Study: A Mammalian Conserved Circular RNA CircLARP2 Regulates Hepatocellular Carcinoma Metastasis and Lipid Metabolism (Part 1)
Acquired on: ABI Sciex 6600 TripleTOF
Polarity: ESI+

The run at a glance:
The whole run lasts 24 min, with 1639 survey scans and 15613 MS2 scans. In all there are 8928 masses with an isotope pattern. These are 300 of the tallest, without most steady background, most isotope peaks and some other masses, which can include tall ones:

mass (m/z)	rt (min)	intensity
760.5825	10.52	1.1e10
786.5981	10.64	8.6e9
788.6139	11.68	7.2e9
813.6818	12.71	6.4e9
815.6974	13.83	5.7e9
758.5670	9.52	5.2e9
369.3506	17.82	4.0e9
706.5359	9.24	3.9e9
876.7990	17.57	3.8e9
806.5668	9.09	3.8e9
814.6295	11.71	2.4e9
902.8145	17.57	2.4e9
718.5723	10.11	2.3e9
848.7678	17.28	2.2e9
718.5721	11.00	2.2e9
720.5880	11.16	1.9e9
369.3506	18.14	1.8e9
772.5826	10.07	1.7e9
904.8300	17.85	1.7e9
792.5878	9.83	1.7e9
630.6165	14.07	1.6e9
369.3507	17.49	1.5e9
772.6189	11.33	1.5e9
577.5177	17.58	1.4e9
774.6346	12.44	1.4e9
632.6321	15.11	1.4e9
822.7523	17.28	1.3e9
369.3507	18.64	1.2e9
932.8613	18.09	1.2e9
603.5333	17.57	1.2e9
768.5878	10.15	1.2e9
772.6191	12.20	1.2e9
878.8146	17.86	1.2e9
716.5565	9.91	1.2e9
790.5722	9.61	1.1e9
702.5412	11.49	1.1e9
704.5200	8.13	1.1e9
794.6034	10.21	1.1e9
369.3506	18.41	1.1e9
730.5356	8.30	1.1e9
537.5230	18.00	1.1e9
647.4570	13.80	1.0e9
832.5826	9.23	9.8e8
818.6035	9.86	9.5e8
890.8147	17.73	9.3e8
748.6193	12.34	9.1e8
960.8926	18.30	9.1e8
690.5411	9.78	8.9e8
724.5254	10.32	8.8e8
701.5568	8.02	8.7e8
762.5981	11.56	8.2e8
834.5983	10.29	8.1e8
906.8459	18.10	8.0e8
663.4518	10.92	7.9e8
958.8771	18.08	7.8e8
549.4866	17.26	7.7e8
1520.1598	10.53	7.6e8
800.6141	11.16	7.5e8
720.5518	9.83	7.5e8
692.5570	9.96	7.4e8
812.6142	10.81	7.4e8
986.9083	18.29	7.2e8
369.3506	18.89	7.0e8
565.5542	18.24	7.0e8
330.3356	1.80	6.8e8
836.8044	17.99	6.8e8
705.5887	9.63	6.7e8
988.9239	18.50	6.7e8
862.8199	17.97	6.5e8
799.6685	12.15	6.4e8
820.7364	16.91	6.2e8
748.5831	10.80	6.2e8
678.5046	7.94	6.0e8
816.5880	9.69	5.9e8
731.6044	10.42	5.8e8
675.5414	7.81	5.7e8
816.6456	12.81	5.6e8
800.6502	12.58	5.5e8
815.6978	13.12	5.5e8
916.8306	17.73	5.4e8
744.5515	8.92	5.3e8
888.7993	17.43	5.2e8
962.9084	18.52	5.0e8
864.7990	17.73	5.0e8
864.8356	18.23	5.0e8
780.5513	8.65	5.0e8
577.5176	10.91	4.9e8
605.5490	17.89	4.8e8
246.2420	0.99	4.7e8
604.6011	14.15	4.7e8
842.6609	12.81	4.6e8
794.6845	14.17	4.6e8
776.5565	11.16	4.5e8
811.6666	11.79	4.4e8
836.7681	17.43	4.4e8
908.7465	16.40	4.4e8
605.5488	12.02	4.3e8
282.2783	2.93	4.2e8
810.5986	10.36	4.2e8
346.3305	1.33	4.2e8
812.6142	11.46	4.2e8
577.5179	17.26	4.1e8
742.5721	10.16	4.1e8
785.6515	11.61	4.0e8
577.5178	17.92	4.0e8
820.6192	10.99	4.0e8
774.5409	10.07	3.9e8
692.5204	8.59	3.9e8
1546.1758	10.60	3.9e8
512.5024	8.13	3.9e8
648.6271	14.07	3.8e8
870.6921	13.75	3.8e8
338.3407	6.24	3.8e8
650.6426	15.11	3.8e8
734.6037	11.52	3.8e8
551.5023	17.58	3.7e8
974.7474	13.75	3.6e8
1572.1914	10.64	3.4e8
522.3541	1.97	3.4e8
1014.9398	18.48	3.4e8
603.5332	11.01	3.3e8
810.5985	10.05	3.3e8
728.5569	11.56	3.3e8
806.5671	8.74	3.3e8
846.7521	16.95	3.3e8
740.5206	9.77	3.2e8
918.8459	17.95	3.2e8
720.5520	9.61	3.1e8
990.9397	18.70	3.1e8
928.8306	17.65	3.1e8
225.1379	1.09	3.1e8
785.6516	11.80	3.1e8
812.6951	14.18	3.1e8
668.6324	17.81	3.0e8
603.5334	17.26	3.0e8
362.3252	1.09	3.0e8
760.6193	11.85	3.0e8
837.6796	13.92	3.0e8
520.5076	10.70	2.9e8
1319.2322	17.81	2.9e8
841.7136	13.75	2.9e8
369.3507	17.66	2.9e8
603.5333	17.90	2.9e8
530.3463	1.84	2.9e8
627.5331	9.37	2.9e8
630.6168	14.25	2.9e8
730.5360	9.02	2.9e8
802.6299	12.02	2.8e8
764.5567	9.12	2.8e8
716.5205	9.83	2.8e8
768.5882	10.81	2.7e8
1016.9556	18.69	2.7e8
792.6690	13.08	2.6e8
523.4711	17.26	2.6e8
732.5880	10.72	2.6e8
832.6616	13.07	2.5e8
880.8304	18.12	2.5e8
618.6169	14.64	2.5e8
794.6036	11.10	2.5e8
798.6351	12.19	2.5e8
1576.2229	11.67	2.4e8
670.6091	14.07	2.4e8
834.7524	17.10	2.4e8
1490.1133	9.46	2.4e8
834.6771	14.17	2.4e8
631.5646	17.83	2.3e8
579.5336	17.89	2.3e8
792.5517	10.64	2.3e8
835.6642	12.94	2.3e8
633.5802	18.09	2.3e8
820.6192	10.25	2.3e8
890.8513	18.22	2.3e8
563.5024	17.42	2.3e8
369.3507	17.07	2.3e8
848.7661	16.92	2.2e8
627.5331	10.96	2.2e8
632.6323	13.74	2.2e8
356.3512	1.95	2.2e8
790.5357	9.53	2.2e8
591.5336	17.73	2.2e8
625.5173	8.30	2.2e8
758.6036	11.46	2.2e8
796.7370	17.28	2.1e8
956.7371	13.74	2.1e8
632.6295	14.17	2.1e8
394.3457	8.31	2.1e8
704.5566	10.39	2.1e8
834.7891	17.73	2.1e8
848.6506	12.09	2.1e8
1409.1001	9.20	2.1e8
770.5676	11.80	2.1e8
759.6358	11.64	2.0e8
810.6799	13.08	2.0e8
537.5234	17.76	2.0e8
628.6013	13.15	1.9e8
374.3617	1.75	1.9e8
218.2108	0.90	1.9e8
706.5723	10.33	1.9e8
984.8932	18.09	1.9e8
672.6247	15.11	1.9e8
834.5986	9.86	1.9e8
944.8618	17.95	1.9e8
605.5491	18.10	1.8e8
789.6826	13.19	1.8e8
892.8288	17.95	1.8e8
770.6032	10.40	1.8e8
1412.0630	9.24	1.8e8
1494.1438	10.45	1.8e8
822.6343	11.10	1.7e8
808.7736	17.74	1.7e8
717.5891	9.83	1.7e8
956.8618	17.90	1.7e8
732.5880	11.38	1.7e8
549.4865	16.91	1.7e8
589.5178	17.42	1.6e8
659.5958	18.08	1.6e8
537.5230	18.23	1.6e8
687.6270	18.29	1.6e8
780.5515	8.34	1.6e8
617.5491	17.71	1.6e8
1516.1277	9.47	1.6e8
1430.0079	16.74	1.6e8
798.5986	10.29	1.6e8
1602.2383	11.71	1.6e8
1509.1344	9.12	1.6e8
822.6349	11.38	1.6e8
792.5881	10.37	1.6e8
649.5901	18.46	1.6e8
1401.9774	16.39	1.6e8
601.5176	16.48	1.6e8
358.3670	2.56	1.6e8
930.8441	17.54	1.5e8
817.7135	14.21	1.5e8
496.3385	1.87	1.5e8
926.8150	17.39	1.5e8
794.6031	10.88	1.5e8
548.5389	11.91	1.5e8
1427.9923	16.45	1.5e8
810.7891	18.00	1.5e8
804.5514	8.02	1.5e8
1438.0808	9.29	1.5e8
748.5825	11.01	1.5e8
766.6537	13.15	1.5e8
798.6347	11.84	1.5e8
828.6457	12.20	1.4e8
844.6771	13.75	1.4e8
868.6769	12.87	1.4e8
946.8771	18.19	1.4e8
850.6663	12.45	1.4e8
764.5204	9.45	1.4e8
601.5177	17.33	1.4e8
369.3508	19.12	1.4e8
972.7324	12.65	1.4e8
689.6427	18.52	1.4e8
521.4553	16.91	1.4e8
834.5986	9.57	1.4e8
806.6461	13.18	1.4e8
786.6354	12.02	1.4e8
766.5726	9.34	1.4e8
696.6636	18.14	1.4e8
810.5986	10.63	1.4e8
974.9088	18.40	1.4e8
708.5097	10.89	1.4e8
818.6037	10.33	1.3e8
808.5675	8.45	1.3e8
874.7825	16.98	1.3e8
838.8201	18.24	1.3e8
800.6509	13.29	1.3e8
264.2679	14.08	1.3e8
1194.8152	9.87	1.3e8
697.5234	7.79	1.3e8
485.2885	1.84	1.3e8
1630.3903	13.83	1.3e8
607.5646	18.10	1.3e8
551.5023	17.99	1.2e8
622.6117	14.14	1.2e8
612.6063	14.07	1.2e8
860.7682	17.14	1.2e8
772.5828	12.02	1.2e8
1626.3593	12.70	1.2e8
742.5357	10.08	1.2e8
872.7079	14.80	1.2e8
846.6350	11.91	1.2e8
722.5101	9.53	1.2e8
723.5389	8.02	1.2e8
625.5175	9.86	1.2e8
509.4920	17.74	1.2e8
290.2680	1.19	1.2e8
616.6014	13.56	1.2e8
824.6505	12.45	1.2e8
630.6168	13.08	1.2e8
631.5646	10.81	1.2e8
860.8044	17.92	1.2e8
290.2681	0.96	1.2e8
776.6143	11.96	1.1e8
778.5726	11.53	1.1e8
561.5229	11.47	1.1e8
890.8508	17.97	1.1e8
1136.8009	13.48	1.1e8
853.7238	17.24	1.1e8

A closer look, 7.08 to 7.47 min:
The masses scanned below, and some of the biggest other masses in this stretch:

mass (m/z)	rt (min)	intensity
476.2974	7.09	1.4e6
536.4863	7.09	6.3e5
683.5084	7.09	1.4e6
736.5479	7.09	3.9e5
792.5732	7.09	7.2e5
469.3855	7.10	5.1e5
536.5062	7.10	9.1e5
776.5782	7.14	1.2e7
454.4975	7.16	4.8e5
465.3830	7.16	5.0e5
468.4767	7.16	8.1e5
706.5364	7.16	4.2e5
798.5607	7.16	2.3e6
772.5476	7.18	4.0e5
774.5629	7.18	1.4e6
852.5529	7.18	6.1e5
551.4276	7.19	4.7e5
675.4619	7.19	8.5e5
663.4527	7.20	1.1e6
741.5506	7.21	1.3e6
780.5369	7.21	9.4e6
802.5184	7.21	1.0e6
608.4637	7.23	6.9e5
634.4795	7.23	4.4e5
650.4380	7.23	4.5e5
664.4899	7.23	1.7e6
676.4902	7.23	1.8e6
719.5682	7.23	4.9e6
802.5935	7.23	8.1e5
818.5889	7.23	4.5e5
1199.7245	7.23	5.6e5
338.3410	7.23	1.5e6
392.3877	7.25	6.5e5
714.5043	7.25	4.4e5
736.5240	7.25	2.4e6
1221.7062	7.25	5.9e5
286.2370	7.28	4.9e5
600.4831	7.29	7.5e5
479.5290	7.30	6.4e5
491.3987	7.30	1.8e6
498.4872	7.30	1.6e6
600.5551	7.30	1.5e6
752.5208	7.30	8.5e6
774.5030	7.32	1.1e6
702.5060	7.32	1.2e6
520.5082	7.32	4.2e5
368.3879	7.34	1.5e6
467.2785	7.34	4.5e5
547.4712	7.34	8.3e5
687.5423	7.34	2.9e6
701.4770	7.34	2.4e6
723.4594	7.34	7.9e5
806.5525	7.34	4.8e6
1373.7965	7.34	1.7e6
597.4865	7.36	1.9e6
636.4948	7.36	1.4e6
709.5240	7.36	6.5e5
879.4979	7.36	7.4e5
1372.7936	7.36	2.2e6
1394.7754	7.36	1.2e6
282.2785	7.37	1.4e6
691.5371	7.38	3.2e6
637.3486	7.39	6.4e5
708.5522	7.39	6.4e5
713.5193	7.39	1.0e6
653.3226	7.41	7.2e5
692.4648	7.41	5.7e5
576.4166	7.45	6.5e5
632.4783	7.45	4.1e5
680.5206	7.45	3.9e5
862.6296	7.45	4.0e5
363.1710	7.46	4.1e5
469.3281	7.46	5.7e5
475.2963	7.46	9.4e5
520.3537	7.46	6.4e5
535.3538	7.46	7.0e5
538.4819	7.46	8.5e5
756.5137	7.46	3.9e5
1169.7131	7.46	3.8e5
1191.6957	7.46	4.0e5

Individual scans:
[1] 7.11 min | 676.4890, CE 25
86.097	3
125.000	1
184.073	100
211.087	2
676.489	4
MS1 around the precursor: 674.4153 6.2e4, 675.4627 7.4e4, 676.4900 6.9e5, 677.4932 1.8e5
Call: [M+H]+ of PC 28:1, C36H70NO8P.
Peak assignments:
- 184.073 = C5H15NO4P+
- 676.489 = precursor

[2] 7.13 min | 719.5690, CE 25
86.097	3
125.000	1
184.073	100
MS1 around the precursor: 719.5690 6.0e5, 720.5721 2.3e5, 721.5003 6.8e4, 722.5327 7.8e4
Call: Likely formula C39H79N2O7P ([M+H]+, ion C39H80N2O7P+).
Peak assignments:
- 184.073 = C5H15NO4P+

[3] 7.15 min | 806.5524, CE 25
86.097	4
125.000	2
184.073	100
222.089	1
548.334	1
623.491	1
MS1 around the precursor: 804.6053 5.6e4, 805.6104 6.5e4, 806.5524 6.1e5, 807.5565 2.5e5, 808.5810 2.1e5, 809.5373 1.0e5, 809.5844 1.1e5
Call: The ion is C42H81NO11P+. Likely class: Glycerophospholipids.
Peak assignments:
- 86.097 = C5H12N+
- 184.073 = C5H15NO4P+

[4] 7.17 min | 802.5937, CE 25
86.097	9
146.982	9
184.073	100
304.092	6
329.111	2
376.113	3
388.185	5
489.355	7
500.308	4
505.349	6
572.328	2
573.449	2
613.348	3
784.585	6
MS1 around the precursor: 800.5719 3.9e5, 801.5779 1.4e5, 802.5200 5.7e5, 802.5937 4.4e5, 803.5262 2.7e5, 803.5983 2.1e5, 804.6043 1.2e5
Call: Probably PC 36:2;O, C44H84NO9P, as [M+H]+. The spectrum may be mixed.
Peak assignments:
- 86.097 = C5H12N+
- 184.073 = C5H15NO4P+
- 784.585 = C44H83NO8P+

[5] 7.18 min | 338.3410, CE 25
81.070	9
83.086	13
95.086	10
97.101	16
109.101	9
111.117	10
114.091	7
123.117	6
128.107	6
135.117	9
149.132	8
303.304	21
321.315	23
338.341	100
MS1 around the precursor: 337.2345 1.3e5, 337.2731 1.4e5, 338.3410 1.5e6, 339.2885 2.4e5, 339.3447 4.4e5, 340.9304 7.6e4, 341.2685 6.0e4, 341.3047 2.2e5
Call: Likely formula C22H43NO ([M+H]+, ion C22H44NO+). Likely class: Fatty Acyls.
Peak assignments:
- 81.070 = C6H9+
- 83.086 = C6H11+
- 95.086 = C7H11+
- 97.101 = C7H13+
- 109.101 = C8H13+
- 111.117 = C8H15+
- 114.091 = C6H12NO+
- 123.117 = C9H15+
- 128.107 = C7H14NO+
- 135.117 = C10H15+
- 149.132 = C11H17+
- 303.304 = C22H39+
- 321.315 = C22H41O+
- 338.341 = precursor

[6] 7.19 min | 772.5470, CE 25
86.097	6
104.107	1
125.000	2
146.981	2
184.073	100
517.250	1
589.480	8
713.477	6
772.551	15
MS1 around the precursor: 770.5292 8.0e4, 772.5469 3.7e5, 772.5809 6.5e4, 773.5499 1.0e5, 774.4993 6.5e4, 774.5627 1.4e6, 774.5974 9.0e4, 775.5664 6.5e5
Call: Probably PC 34:3;O, C42H78NO9P, as [M+H]+.
Peak assignments:
- 86.097 = C5H12N+
- 184.073 = C5H15NO4P+
- 713.477 = C39H70O9P+
- 772.551 = precursor

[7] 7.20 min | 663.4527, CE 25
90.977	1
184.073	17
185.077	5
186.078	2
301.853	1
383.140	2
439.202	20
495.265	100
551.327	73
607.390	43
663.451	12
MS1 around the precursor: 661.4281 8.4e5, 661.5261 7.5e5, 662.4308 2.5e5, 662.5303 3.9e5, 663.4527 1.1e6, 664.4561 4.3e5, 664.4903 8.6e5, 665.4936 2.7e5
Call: Neutral formula C42H63O4P ([M+H]+); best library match Tris(2,4-di-tert-butylphenyl)phosphate, SMILES CC(C)(C)c1ccc(OP(=O)(Oc2ccc(C(C)(C)C)cc2C(C)(C)C)Oc2ccc(C(C)(C)C)cc2C(C)(C)C)c(C(C)(C)C)c1. Compound class: Organic acids and derivatives / Organic phosphoric acids and derivatives.
Peak assignments:
- 383.140 = C22H24O4P+
- 439.202 = C26H32O4P+
- 495.265 = C30H40O4P+
- 551.327 = C34H48O4P+
- 607.390 = C38H56O4P+
- 663.451 = precursor

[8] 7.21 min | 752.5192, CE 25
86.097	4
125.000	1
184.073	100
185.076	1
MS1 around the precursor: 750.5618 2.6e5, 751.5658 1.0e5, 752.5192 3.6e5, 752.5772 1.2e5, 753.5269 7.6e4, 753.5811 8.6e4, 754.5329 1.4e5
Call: [M+H]+ of PC 34:5, C42H74NO8P.
Peak assignments:
- 184.073 = C5H15NO4P+

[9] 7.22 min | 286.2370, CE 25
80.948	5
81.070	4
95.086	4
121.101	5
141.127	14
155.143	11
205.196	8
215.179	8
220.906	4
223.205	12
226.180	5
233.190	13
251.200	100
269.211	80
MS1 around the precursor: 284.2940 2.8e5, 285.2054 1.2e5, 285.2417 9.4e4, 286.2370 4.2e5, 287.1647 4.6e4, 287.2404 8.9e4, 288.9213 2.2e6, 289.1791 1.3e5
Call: Likely formula C16H28O3 ([M+NH4]+, ion C16H32NO3+).
Peak assignments:
- 81.070 = C6H9+
- 121.101 = C9H13+
- 141.127 = C9H17O+
- 155.143 = C10H19O+
- 205.196 = C15H25+
- 215.179 = C16H23+
- 223.205 = C15H27O+
- 226.180 = C13H24NO2+
- 233.190 = C16H25O+
- 251.200 = C16H27O2+
- 269.211 = C16H29O3+

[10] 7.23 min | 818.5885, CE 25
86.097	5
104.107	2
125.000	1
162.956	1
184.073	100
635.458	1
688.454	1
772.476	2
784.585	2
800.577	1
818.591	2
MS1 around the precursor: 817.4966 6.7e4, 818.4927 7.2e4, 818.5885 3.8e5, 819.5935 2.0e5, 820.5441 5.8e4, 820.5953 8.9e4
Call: Tentatively the lipid PC 36:2;O2 (C44H84NO10P, [M+H]+).
Peak assignments:
- 86.097 = C5H12N+
- 184.073 = C5H15NO4P+
- 818.591 = precursor

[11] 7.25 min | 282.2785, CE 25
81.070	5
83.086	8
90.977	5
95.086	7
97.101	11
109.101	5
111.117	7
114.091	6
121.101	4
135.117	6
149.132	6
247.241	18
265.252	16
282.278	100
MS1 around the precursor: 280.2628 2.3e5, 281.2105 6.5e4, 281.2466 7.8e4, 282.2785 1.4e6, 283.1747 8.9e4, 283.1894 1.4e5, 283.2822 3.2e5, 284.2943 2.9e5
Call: The ion is C18H36NO+. Likely class: Fatty Acyls. May be an in-source fragment.
Peak assignments:
- 81.070 = C6H9+
- 83.086 = C6H11+
- 95.086 = C7H11+
- 97.101 = C7H13+
- 109.101 = C8H13+
- 111.117 = C8H15+
- 114.091 = C6H12NO+
- 121.101 = C9H13+
- 135.117 = C10H15+
- 149.132 = C11H17+
- 247.241 = C18H31+
- 265.252 = C18H33O+
- 282.278 = precursor

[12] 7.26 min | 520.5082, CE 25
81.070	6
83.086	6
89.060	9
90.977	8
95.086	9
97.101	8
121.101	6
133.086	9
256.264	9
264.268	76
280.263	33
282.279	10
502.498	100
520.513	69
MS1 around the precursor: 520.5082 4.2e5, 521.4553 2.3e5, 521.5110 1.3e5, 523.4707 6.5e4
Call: [M+H-H2O]+ of Cer 18:1;O2/16:0, C34H67NO3 (rule-based lipid annotation).
Peak assignments:
- 81.070 = C6H9+
- 83.086 = C6H11+
- 95.086 = C7H11+
- 97.101 = C7H13+
- 121.101 = C9H13+
- 256.264 = C16H34NO+
- 264.268 = C18H34N+
- 280.263 = C18H34NO+
- 282.279 = C18H36NO+
- 502.498 = C34H64NO+
- 520.513 = precursor

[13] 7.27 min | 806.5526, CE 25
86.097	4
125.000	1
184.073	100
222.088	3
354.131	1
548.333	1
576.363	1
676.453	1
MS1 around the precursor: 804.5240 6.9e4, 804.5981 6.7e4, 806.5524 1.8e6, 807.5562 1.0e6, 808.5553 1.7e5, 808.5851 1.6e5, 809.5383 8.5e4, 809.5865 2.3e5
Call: The ion is C42H81NO11P+. Likely class: Glycerophospholipids.
Peak assignments:
- 184.073 = C5H15NO4P+

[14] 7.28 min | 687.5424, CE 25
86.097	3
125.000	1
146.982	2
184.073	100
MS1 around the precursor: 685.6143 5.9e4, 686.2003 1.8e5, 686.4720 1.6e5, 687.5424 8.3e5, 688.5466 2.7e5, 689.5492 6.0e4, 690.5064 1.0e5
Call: Likely formula C38H75N2O6P ([M+H]+, ion C38H76N2O6P+). Likely class: Sphingolipids.
Peak assignments:
- 184.073 = C5H15NO4P+

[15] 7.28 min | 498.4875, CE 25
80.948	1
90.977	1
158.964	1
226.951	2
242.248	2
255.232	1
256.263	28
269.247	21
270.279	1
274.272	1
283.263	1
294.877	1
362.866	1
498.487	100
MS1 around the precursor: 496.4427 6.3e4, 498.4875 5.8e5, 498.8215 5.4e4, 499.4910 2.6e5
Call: Tentative formulas, best first: C31H64NO3+, score 0.90. If C31H64NO3+: fragments: 283.263 C18H35O2+, 269.247 C17H33O2+, 256.263 C16H34NO+, 242.248 C15H32NO+.

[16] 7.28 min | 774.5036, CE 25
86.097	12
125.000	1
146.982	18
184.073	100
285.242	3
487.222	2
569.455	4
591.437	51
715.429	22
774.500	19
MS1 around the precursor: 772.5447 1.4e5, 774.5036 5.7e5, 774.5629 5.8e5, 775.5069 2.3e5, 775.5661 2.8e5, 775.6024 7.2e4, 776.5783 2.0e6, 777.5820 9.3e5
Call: Elutes with scan 8, and the two masses fit one molecule, C42H74NO8P, as [M+H]+ there and [M+Na]+ here. That would make the ion C42H74NNaO8P+.
Peak assignments:
- 86.097 = C5H12N+
- 146.982 = C2H5NaO4P+
- 591.437 = C30H65NaO7P+
- 715.429 = C39H65NaO8P+
- 774.500 = precursor

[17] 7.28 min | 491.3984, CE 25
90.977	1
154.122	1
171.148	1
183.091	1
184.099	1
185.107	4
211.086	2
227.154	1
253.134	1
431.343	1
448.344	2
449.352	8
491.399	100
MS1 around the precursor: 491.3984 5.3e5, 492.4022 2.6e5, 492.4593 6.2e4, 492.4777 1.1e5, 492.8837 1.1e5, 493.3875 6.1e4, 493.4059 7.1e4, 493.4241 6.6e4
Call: Likely formula C33H50N2O ([M+H]+, ion C33H51N2O+).
Candidates for C33H50N2O [M+H]+, with the chance of each:
- CCCCCCCCC=CCCCCCCCC(=O)Nc1ccc(N(c2ccccc2)C(C)C)cc1 (in silico) 0.13
- not listed 0.87
Peak assignments:
- 154.122 = C9H16NO+
- 183.091 = C12H11N2+
- 184.099 = C12H12N2+•
- 185.107 = C12H13N2+
- 211.086 = C13H11N2O+
- 227.154 = C15H19N2+
- 253.134 = C16H17N2O+
- 431.343 = C30H43N2+
- 448.344 = C30H44N2O+•
- 449.352 = C30H45N2O+
- 491.399 = precursor

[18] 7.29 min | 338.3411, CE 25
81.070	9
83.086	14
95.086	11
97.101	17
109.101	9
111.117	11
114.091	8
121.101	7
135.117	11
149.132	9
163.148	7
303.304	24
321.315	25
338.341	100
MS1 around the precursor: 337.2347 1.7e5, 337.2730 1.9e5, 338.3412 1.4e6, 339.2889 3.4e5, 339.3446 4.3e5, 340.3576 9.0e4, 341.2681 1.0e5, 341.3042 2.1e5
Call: Likely formula C22H43NO ([M+H]+, ion C22H44NO+). Likely class: Fatty Acyls.
Peak assignments:
- 81.070 = C6H9+
- 83.086 = C6H11+
- 95.086 = C7H11+
- 97.101 = C7H13+
- 109.101 = C8H13+
- 111.117 = C8H15+
- 114.091 = C6H12NO+
- 121.101 = C9H13+
- 135.117 = C10H15+
- 149.132 = C11H17+
- 163.148 = C12H19+
- 303.304 = C22H39+
- 321.315 = C22H41O+
- 338.341 = precursor

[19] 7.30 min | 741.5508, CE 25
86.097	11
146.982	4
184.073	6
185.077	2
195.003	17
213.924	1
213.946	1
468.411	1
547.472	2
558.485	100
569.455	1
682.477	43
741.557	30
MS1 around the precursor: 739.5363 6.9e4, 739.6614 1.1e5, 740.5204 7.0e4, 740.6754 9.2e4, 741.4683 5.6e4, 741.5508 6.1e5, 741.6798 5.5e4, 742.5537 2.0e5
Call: Likely formula C39H79N2O7P ([M+Na]+, ion C39H79N2NaO7P+). Likely class: Sphingolipids.
Peak assignments:
- 86.097 = C5H12N+
- 146.982 = C2H5NaO4P+
- 558.485 = C34H65NNaO3+
- 682.477 = C36H70NNaO7P+
- 741.557 = precursor

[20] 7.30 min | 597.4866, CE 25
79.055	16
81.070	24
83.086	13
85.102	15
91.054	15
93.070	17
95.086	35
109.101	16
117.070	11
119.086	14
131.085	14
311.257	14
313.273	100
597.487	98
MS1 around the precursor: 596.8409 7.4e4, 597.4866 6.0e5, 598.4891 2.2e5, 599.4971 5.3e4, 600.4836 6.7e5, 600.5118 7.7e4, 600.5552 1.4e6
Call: The ion is C39H65O4+.
Peak assignments:
- 79.055 = C6H7+
- 81.070 = C6H9+
- 83.086 = C6H11+
- 85.102 = C6H13+
- 91.054 = C7H7+
- 93.070 = C7H9+
- 95.086 = C7H11+
- 109.101 = C8H13+
- 117.070 = C9H9+
- 119.086 = C9H11+
- 131.085 = C10H11+
- 311.257 = C19H35O3+
- 313.273 = C19H37O3+
- 597.487 = precursor

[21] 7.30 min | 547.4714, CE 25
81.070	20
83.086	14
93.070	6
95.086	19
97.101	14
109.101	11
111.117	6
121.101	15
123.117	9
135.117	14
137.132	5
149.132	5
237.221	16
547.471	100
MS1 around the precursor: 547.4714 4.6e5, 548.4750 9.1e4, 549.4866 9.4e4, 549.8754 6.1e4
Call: The ion is C35H63O4+. Likely class: Glycerolipids.
Peak assignments:
- 81.070 = C6H9+
- 83.086 = C6H11+
- 93.070 = C7H9+
- 95.086 = C7H11+
- 97.101 = C7H13+
- 109.101 = C8H13+
- 111.117 = C8H15+
- 121.101 = C9H13+
- 123.117 = C9H15+
- 135.117 = C10H15+
- 137.132 = C10H17+
- 149.132 = C11H17+
- 237.221 = C16H29O+
- 547.471 = precursor

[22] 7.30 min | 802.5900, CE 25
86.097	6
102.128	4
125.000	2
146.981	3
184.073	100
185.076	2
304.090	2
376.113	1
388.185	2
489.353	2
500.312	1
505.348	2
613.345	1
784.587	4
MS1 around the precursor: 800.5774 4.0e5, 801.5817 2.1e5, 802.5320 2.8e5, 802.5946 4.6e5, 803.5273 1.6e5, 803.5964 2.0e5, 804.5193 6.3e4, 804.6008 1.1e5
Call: [M+H]+ of PC 36:2;O, C44H84NO9P.
Peak assignments:
- 86.097 = C5H12N+
- 102.128 = C6H16N+
- 184.073 = C5H15NO4P+
- 784.587 = C44H83NO8P+

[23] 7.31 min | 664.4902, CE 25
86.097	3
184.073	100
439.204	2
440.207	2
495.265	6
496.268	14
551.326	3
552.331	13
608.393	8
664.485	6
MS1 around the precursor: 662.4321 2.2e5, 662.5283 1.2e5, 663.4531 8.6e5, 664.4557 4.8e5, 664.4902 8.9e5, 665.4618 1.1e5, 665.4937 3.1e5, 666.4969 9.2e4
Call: Fragments are those of a phosphatidylcholine. Mass fits PC 27:0, C35H70NO8P, as [M+H]+. Sum composition; the individual chains are not resolved.
Peak assignments:
- 184.073 = C5H15NO4P+
- 664.485 = precursor

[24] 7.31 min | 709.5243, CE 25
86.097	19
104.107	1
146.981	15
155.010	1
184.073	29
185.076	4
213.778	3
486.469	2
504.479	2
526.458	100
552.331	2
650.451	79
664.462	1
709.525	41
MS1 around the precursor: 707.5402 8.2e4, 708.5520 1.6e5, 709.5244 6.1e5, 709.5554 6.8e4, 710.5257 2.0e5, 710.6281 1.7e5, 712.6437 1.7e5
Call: Comes out with scan 14, and the two masses fit one molecule, C38H75N2O6P, as [M+H]+ there and [M+Na]+ here. [M+Na]+ of SM 33:2;O2, C38H75N2O6P.
Peak assignments:
- 86.097 = C5H12N+
- 146.981 = C2H5NaO4P+
- 526.458 = C33H61NNaO2+
- 650.451 = C35H66NNaO6P+
- 709.525 = precursor

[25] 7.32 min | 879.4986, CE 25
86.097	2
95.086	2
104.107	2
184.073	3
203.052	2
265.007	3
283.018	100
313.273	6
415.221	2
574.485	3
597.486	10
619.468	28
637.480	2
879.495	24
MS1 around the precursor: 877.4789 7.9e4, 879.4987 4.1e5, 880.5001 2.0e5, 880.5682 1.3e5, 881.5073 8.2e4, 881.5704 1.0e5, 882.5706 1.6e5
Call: [M+Na]+ of PI 36:5, C45H77O13P.
Peak assignments:
- 283.018 = C6H13NaO9P+
- 313.273 = C19H37O3+
- 879.495 = precursor

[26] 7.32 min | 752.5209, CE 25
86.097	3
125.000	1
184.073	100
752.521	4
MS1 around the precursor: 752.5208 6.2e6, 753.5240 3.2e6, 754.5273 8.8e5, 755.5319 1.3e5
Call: [M+H]+ of PC 34:5, C42H74NO8P.
Peak assignments:
- 184.073 = C5H15NO4P+
- 752.521 = precursor

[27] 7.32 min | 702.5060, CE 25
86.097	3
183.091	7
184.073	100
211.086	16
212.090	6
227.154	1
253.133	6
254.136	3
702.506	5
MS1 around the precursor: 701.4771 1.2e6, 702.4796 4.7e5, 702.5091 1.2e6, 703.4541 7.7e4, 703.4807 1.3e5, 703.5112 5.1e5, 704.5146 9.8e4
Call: Level 3: PC 30:2 | C38H72NO8P | [M+H]+.
Peak assignments:
- 184.073 = C5H15NO4P+
- 702.506 = precursor

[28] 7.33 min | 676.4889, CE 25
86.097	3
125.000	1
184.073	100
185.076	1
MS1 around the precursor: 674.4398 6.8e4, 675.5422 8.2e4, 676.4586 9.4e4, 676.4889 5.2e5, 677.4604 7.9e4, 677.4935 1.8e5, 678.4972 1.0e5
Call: [M+H]+ of PC 28:1, C36H70NO8P.
Peak assignments:
- 184.073 = C5H15NO4P+

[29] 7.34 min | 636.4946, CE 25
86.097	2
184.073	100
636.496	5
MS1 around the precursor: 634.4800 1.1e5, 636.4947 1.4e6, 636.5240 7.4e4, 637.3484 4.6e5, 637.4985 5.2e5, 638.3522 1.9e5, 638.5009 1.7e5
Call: Likely formula C34H70NO7P ([M+H]+, ion C34H71NO7P+). Likely class: Glycerophospholipids.
Peak assignments:
- 184.073 = C5H15NO4P+
- 636.496 = precursor

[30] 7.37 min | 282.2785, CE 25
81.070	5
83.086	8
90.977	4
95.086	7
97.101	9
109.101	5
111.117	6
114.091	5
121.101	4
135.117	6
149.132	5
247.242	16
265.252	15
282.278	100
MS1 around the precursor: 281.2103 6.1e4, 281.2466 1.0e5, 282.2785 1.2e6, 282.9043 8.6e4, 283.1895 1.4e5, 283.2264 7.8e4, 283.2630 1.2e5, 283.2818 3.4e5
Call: The ion is C18H36NO+. Likely class: Fatty Acyls.
Peak assignments:
- 81.070 = C6H9+
- 83.086 = C6H11+
- 95.086 = C7H11+
- 97.101 = C7H13+
- 109.101 = C8H13+
- 111.117 = C8H15+
- 114.091 = C6H12NO+
- 121.101 = C9H13+
- 135.117 = C10H15+
- 149.132 = C11H17+
- 247.242 = C18H31+
- 282.278 = precursor

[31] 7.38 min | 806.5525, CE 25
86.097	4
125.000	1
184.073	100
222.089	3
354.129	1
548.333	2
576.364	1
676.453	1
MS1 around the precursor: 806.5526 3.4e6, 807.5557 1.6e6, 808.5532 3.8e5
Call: The ion is C42H81NO11P+. Likely class: Glycerophospholipids.
Peak assignments:
- 184.073 = C5H15NO4P+

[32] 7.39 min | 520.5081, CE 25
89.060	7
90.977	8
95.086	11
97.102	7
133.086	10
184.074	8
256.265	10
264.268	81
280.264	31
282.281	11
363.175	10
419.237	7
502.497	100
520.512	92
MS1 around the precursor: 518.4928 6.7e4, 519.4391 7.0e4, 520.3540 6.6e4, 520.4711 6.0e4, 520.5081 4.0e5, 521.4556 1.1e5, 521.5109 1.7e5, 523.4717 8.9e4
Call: Cer 18:1;O2/16:0, C34H67NO3, [M+H-H2O]+; ceramide by its class-specific fragments.
Peak assignments:
- 95.086 = C7H11+
- 97.102 = C7H13+
- 264.268 = C18H34N+
- 280.264 = C18H34NO+
- 502.497 = C34H64NO+
- 520.512 = precursor

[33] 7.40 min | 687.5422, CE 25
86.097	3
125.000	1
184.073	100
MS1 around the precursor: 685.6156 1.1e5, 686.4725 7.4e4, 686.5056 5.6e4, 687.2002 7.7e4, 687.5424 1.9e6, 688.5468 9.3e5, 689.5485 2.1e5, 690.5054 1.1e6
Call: Elutes with scan 24, and together they fit one molecule, C38H75N2O6P, as [M+Na]+ there and [M+H]+ here. The ion is then C38H76N2O6P+.
Peak assignments:
- 184.073 = C5H15NO4P+

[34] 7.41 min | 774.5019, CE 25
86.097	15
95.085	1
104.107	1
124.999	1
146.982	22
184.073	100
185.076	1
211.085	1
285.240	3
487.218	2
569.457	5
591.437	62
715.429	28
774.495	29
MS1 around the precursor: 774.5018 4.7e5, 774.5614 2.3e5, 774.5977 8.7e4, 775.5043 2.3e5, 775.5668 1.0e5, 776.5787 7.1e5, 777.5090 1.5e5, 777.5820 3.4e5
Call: Elutes with scan 8, and the two masses fit one molecule, C42H74NO8P, as [M+H]+ there and [M+Na]+ here. The ion is then C42H74NNaO8P+.
Peak assignments:
- 86.097 = C5H12N+
- 146.982 = C2H5NaO4P+
- 569.457 = C37H61O4+
- 715.429 = C39H65NaO8P+

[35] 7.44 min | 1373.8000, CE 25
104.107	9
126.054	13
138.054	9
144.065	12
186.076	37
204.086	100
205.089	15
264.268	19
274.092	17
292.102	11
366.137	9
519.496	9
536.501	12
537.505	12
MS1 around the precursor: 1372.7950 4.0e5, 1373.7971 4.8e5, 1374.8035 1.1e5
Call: Tentatively CCCCCCCCCCCCCC=CC(O)C(COC1OC(CO)C(OC2OC(CO)C(OC3OC(CO)C(O)C(O)C3NC(C)=O)C(OC3(C(=O)O)CC(O)C(NC(=O)CO)C(C(O)C(O)CO)O3)C2O)C(O)C1O)NC(=O)CCCCCCCCCCCCCCC or a related isomer (C65H117N3O27, [M+H]+). Likely class: Sphingolipids. The selected precursor is its M+1 isotope peak.

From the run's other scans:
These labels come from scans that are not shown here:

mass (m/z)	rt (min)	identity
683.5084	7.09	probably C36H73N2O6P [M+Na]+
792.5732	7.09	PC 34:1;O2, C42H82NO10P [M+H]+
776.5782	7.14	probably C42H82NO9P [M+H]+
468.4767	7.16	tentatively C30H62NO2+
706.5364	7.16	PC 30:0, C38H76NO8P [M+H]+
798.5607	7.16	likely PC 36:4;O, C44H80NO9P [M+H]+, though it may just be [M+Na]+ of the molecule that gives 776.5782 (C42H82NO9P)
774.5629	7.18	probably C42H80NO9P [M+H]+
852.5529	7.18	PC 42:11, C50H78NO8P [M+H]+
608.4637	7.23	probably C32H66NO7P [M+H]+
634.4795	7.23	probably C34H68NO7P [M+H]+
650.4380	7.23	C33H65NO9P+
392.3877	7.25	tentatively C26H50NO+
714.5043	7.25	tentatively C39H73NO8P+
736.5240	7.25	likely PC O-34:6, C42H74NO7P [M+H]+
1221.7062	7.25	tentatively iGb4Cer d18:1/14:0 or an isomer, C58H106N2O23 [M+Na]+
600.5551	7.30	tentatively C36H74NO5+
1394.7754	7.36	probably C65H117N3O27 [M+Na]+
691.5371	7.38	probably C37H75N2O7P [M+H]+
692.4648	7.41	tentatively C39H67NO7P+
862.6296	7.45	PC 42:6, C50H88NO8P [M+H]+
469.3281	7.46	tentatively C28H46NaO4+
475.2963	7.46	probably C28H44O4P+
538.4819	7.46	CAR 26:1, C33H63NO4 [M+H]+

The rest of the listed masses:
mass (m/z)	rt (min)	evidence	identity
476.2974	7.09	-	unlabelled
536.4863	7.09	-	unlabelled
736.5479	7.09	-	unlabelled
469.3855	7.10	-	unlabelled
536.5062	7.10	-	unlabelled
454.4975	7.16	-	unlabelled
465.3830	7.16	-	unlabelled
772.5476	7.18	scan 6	likely PC 34:3;O, C42H78NO9P [M+H]+
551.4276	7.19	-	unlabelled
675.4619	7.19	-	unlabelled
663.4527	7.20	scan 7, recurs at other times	putatively Tris(2,4-di-tert-butylphenyl)phosphate, C42H63O4P [M+H]+, usually a lab contaminant (perhaps background, or a peak's tail)
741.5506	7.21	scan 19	probably C39H79N2O7P [M+Na]+
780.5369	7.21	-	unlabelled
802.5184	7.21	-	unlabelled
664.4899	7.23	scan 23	PC 27:0, C35H70NO8P [M+H]+
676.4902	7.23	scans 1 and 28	PC 28:1, C36H70NO8P [M+H]+
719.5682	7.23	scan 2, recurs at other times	probably C39H79N2O7P [M+H]+ (perhaps background, or a peak's tail)
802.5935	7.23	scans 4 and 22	likely PC 36:2;O, C44H84NO9P [M+H]+ (the spectrum may be mixed)
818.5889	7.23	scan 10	tentatively PC 36:2;O2, C44H84NO10P [M+H]+
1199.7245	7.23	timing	probably [M+H]+ of the molecule that gives 1221.7062 (tentatively iGb4Cer d18:1/14:0 or an isomer)
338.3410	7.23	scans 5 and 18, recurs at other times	probably C22H43NO [M+H]+ (perhaps background, or a peak's tail)
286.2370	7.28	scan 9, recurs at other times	probably C16H28O3 [M+NH4]+ (perhaps background, or a peak's tail)
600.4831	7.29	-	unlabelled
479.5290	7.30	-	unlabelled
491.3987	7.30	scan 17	probably C33H50N2O [M+H]+
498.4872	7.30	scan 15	unlabelled
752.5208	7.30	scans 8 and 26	PC 34:5, C42H74NO8P [M+H]+
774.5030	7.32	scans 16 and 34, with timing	probably [M+Na]+ of the molecule that gives 752.5208 (PC 34:5)
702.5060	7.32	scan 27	PC 30:2, C38H72NO8P [M+H]+
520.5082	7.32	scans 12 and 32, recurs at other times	Cer 18:1;O2/16:0, C34H67NO3 [M+H-H2O]+ (perhaps background, or a peak's tail)
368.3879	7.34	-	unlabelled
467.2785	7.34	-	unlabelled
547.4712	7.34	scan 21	C35H63O4+
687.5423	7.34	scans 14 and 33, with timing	probably [M+H]+ of the molecule that gives 709.5240 (SM 33:2;O2)
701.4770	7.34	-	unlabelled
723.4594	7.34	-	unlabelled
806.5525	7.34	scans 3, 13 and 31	C42H81NO11P+
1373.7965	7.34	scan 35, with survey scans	probably an isotope peak of 1372.7936
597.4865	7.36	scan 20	C39H65O4+
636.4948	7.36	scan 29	probably C34H70NO7P [M+H]+
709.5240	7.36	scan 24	SM 33:2;O2, C38H75N2O6P [M+Na]+
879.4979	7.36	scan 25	PI 36:5, C45H77O13P [M+Na]+
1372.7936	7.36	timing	probably [M+H]+ of the molecule that gives 1394.7754 (C65H117N3O27)
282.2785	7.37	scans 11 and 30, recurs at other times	C18H36NO+ (perhaps background, or a peak's tail)
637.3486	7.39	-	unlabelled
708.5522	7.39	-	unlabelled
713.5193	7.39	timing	probably [M+Na]+ of the molecule that gives 691.5371 (C37H75N2O7P)
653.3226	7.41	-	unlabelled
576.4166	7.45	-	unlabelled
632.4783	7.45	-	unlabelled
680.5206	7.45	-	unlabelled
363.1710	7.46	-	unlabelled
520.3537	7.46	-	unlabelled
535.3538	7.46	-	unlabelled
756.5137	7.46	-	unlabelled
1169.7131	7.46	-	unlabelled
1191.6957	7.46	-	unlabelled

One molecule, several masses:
- At 7.25 min, 2 masses probably come from one molecule, tentatively iGb4Cer d18:1/14:0 or an isomer (C58H106N2O23): 1221.7062 [M+Na]+ and 1199.7245 [M+H]+.
- At 7.30 min, 2 masses probably come from one molecule, PC 34:5 (C42H74NO8P): 752.5208 [M+H]+ and 774.5030 [M+Na]+.
- At 7.36 min, 2 masses probably come from one molecule, SM 33:2;O2 (C38H75N2O6P): 709.5240 [M+Na]+ and 687.5423 [M+H]+.
- At 7.36 min, 2 masses probably come from one molecule, C65H117N3O27: 1394.7754 [M+Na]+ and 1372.7936 [M+H]+.
- At 7.38 min, 2 masses probably come from one molecule, C37H75N2O7P: 691.5371 [M+H]+ and 713.5193 [M+Na]+.